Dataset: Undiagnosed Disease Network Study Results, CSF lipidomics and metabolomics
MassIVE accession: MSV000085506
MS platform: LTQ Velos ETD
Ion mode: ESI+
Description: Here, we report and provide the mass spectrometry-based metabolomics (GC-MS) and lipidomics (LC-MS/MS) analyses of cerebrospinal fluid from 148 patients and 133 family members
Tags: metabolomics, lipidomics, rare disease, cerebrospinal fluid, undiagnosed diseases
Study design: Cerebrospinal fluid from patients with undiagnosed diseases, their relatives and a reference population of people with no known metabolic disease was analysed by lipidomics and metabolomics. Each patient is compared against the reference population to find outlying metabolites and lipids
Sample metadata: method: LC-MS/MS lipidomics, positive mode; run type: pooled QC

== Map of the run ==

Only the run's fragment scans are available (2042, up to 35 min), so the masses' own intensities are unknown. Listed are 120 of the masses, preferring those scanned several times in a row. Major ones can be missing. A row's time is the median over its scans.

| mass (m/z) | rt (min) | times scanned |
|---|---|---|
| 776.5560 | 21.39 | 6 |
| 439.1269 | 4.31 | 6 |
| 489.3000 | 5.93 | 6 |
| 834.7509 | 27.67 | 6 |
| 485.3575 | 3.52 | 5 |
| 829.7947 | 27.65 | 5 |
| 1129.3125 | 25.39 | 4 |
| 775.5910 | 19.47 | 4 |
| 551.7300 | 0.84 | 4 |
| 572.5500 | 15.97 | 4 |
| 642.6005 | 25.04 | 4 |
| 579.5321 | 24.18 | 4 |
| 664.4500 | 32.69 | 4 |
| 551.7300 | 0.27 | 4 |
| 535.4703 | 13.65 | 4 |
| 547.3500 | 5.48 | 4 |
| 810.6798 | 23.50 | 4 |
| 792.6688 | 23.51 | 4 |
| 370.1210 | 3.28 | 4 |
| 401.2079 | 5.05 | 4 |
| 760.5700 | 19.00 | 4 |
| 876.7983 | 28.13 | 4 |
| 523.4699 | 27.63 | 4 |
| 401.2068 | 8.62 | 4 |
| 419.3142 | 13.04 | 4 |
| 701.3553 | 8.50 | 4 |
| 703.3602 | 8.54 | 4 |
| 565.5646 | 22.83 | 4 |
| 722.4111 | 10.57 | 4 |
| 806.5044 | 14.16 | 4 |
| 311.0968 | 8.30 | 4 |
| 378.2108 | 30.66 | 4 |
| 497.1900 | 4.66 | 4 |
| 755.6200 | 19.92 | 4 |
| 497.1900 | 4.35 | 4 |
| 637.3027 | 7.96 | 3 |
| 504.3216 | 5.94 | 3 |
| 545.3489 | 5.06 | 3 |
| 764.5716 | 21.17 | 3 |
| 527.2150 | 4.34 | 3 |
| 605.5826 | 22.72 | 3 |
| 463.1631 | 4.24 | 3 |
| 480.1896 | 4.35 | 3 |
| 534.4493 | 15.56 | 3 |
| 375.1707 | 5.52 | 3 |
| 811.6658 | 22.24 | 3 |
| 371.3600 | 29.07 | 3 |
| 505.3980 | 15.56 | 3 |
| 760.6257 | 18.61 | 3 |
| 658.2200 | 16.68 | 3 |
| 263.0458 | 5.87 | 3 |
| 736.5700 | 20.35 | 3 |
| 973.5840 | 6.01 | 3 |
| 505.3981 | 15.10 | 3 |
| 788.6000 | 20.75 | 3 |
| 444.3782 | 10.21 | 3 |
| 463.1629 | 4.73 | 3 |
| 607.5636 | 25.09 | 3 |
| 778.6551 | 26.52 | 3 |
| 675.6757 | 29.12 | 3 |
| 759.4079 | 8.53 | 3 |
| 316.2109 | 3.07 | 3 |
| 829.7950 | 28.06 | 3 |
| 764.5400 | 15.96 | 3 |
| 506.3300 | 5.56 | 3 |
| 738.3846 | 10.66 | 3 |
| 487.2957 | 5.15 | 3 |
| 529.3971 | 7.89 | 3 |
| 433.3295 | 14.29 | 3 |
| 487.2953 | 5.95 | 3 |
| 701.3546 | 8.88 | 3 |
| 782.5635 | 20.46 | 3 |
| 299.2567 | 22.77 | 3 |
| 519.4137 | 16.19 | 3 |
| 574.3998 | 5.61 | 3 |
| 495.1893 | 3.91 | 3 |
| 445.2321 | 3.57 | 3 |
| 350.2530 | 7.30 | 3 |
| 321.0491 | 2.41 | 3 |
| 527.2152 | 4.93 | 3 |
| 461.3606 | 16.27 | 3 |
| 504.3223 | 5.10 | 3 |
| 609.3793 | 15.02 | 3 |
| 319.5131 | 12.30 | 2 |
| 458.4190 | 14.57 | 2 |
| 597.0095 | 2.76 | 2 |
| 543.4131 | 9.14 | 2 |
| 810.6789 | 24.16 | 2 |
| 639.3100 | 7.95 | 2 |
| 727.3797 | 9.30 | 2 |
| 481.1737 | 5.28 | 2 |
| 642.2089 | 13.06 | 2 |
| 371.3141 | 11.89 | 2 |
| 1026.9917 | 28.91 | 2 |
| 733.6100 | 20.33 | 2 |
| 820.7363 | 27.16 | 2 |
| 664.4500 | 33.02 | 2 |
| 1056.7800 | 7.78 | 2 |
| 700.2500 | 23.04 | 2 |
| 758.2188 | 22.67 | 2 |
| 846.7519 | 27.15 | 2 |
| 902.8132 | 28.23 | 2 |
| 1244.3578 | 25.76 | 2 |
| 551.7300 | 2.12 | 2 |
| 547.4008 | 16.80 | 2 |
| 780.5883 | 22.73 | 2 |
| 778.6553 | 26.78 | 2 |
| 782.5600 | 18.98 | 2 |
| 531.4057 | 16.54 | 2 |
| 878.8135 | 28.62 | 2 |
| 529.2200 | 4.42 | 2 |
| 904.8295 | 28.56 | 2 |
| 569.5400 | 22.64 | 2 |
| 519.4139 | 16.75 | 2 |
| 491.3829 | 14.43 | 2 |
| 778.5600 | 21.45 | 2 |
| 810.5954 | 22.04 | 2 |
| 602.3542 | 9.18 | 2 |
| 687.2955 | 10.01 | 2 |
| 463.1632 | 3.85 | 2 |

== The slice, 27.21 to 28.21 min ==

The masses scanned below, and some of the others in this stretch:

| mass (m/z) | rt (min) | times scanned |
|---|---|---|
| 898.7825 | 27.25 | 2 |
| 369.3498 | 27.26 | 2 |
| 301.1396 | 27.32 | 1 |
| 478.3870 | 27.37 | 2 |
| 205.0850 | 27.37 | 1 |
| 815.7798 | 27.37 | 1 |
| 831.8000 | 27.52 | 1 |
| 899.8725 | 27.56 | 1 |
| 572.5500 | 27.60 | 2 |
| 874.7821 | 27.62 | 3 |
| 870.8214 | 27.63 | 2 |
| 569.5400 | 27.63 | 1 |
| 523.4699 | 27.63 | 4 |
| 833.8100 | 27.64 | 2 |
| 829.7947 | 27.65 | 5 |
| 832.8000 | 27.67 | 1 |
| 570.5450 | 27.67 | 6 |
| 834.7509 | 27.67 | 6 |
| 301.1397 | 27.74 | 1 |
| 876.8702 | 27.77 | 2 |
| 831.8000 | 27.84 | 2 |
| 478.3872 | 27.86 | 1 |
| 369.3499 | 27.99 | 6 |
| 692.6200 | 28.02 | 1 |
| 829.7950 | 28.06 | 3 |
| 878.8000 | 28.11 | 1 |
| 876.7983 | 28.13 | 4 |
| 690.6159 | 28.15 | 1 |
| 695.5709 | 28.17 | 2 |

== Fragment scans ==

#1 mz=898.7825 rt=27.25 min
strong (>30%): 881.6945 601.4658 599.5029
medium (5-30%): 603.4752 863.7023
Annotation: Composition C57H104NO6+; not identified further. A better scan would help confirm this.

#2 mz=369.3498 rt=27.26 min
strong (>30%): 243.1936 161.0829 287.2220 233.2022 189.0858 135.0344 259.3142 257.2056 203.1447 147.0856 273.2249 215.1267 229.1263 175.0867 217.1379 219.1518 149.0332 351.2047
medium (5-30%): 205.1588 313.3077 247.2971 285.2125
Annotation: Composition C27H45+; not identified further. A better scan would help confirm this. Some main peaks are unassigned, so the spectrum may be mixed.

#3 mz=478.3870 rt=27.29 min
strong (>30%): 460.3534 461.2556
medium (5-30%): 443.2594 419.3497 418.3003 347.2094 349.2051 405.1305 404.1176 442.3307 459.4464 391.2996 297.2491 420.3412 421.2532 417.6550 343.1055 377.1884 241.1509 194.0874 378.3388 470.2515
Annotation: Best ion formula, uncertain: C29H52NO4+. Some main peaks are unassigned, so the spectrum may be mixed.

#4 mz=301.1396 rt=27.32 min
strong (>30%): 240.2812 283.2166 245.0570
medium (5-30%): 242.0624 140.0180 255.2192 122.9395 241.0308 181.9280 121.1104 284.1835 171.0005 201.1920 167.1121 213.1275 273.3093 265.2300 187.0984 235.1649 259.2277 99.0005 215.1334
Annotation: Composition C16H22NaO4+; not identified further. A better scan would help confirm this.

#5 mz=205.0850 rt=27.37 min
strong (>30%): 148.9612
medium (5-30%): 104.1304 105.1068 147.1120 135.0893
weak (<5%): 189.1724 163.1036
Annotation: Best ion formula, uncertain: C12H13O3+. A better scan would help confirm this. Some main peaks are unassigned, so the spectrum may be mixed.

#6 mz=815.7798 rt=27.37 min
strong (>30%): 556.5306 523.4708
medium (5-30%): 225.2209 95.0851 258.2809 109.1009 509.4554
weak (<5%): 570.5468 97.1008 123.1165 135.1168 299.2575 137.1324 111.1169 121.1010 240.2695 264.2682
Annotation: Small ions: 109.1009 C8H13+, 95.0851 C7H11+. No formula scored well. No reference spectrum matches.

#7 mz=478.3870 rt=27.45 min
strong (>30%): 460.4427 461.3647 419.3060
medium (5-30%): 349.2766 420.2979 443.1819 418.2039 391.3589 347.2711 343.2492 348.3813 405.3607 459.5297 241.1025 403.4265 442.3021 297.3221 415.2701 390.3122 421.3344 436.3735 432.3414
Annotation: Best ion formula, uncertain: C29H52NO4+.

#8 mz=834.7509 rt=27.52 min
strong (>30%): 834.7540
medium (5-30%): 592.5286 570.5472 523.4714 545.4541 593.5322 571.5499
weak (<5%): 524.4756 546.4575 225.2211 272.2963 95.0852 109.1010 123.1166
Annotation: Best ion formula, uncertain: C52H100NO6+. A better scan would help confirm this.

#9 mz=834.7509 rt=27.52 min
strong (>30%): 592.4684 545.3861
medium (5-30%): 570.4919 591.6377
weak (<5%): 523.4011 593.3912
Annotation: Best ion formula, uncertain: C52H100NO6+.
Assigned peaks: 592.4684 C36H64O6+•

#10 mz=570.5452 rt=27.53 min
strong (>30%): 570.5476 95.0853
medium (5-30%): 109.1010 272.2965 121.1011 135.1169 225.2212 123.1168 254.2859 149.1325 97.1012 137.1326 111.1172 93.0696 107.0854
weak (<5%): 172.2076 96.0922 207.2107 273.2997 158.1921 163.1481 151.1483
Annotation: Small ions: 163.1481 C12H19+, 151.1483 C11H19+, 149.1325 C11H17+, 137.1326 C10H17+, 135.1169 C10H15+, 123.1168 C9H15+, 121.1011 C9H13+, 111.1172 C8H15+, 109.1010 C8H13+, 107.0854 C8H11+, 97.1012 C7H13+, 95.0853 C7H11+, 93.0696 C7H9+. No formula scored well. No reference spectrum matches.

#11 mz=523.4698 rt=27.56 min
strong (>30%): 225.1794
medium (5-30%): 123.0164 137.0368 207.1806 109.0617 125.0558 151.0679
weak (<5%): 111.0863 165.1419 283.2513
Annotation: Composition C33H63O4+; not identified further. A better scan would help confirm this. Some main peaks are unassigned, so the spectrum may be mixed.

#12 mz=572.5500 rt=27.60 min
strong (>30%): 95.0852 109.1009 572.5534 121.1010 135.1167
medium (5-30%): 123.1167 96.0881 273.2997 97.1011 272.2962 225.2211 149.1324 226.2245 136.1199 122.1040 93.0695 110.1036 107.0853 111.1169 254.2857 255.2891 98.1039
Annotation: Small ions: 149.1324 C11H17+, 135.1167 C10H15+, 123.1167 C9H15+, 121.1010 C9H13+, 111.1169 C8H15+, 109.1009 C8H13+, 107.0853 C8H11+, 97.1011 C7H13+, 95.0852 C7H11+, 93.0695 C7H9+. No formula scored well. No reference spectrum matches.

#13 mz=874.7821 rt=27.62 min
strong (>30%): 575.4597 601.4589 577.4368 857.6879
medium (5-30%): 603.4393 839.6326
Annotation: Composition C55H104NO6+; not identified further. A better scan would help confirm this.

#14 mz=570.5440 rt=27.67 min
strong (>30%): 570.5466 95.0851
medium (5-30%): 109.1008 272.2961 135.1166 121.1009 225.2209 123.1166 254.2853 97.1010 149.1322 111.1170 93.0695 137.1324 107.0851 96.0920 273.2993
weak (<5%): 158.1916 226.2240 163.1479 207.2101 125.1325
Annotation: Small ions: 163.1479 C12H19+, 149.1322 C11H17+, 137.1324 C10H17+, 135.1166 C10H15+, 125.1325 C9H17+, 123.1166 C9H15+, 121.1009 C9H13+, 111.1170 C8H15+, 109.1008 C8H13+, 107.0851 C8H11+, 97.1010 C7H13+, 95.0851 C7H11+, 93.0695 C7H9+. No formula scored well. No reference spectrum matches.

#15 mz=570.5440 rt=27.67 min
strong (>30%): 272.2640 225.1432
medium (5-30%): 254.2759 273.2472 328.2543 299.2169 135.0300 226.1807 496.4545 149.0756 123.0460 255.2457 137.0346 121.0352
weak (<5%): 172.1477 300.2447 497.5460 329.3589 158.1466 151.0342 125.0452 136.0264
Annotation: Best ion formula, uncertain: C35H72NO4+.

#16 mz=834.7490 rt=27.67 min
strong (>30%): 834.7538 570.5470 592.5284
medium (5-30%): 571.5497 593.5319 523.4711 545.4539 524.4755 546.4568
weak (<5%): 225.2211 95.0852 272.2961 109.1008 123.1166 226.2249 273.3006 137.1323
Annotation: Best ion formula, uncertain: C52H100NO6+. A better scan would help confirm this.

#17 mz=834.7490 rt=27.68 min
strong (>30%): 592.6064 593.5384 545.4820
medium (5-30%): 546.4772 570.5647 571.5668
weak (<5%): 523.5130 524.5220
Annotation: Best ion formula, uncertain: C52H100NO6+. A better scan would help confirm this.

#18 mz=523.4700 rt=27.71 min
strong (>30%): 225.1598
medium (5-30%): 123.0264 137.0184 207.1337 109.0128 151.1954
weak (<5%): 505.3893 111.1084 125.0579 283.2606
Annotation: Composition C33H63O4+; not identified further. A better scan would help confirm this. Some main peaks are unassigned, so the spectrum may be mixed.

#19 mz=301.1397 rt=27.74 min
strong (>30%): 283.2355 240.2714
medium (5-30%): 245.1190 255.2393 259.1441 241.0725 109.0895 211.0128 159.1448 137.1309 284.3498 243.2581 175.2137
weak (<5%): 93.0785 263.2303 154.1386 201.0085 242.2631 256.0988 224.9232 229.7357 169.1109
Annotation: Best ion formula, uncertain: C16H22NaO4+. A better scan would help confirm this.

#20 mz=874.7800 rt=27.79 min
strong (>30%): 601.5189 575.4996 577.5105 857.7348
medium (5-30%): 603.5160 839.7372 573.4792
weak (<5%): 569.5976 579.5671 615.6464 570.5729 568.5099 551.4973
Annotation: C55H104NO6+; most likely C55H100O6 as [M+NH4]+. No structure assigned.

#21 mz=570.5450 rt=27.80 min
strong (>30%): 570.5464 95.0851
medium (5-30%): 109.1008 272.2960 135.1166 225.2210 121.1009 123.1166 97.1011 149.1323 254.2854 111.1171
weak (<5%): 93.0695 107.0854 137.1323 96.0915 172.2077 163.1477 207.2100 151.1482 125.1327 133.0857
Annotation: Small ions: 163.1477 C12H19+, 151.1482 C11H19+, 149.1323 C11H17+, 137.1323 C10H17+, 135.1166 C10H15+, 133.0857 C6H13O3+, 125.1327 C9H17+, 123.1166 C9H15+, 121.1009 C9H13+, 111.1171 C8H15+, 109.1008 C8H13+, 107.0854 C8H11+, 97.1011 C7H13+, 95.0851 C7H11+, 93.0695 C7H9+. No formula scored well. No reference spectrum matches.

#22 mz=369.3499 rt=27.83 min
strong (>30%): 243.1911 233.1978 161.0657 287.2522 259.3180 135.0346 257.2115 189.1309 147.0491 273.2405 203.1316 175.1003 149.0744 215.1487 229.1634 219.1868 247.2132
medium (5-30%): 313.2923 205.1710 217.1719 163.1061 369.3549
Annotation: Composition C27H45+; not identified further. A better scan would help confirm this. Some main peaks are unassigned, so the spectrum may be mixed.

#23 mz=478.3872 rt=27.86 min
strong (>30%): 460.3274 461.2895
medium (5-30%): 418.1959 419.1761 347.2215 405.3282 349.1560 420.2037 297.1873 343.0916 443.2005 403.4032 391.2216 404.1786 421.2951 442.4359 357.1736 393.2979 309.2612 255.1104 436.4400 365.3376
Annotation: Best ion formula, uncertain: C29H52NO4+. Some main peaks are unassigned, so the spectrum may be mixed.

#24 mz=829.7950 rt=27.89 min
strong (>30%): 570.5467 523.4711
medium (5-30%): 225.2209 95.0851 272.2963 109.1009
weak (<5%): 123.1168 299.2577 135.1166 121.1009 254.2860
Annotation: Small ions: 109.1009 C8H13+, 95.0851 C7H11+. No formula scored well. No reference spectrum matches.

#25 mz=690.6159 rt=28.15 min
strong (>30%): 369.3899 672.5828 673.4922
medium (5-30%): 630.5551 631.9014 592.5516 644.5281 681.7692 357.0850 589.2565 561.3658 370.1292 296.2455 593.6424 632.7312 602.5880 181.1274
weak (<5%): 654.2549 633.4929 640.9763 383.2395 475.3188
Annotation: Best ion formula, uncertain: C47H80NO2+. Some main peaks are unassigned, so the spectrum may be mixed.

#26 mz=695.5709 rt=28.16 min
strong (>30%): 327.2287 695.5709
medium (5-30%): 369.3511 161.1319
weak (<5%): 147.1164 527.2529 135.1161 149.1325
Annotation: Probably CE 20:4, C47H76O2, as [M+Na]+.
Assigned peaks: 161.1319 C12H17+ | 327.2287 C20H32NaO2+ | 369.3511 C27H45+ | 695.5709 C47H76NaO2+ precursor

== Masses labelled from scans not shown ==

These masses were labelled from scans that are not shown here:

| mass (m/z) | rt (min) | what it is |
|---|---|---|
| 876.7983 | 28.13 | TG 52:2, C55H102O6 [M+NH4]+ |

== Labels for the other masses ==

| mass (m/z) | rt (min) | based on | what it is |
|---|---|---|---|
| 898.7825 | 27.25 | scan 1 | probably C57H104NO6+ |
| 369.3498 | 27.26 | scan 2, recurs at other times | probably C27H45+ (the spectrum may be mixed) (perhaps background, or a peak's tail) |
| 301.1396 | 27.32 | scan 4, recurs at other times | probably C16H22NaO4+ (perhaps background, or a peak's tail) |
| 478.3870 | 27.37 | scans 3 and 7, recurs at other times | tentatively C29H52NO4+ (the spectrum may be mixed) (perhaps background, or a peak's tail) |
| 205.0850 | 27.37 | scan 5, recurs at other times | tentatively C12H13O3+ (the spectrum may be mixed) (perhaps background, or a peak's tail) |
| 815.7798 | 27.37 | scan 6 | no label |
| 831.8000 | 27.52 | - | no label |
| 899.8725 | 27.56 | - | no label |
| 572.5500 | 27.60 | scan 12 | no label |
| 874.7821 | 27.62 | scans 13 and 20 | probably C55H100O6 [M+NH4]+ |
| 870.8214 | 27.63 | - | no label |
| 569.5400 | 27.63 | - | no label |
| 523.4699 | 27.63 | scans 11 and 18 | probably C33H63O4+ (the spectrum may be mixed) |
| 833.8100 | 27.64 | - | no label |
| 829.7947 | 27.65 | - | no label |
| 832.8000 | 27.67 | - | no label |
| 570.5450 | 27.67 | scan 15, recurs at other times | tentatively C35H72NO4+ (perhaps background, or a peak's tail) |
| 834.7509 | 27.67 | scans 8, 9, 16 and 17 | tentatively C52H100NO6+ |
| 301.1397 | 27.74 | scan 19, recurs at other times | tentatively C16H22NaO4+ (perhaps background, or a peak's tail) |
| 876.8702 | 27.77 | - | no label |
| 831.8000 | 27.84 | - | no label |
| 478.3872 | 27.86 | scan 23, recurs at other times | tentatively C29H52NO4+ (the spectrum may be mixed) (perhaps background, or a peak's tail) |
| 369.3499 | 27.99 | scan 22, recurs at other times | probably C27H45+ (the spectrum may be mixed) (perhaps background, or a peak's tail) |
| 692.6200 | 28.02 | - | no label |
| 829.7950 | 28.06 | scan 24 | no label |
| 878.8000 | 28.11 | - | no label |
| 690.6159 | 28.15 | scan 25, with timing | probably [M+NH4]+ of the molecule that gives 695.5709 (likely CE 20:4) |
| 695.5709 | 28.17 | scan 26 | likely CE 20:4, C47H76O2 [M+Na]+ |

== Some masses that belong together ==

- At 28.17 min, 2 masses probably come from one molecule, likely CE 20:4 (C47H76O2): 695.5709 [M+Na]+ and 690.6159 [M+NH4]+.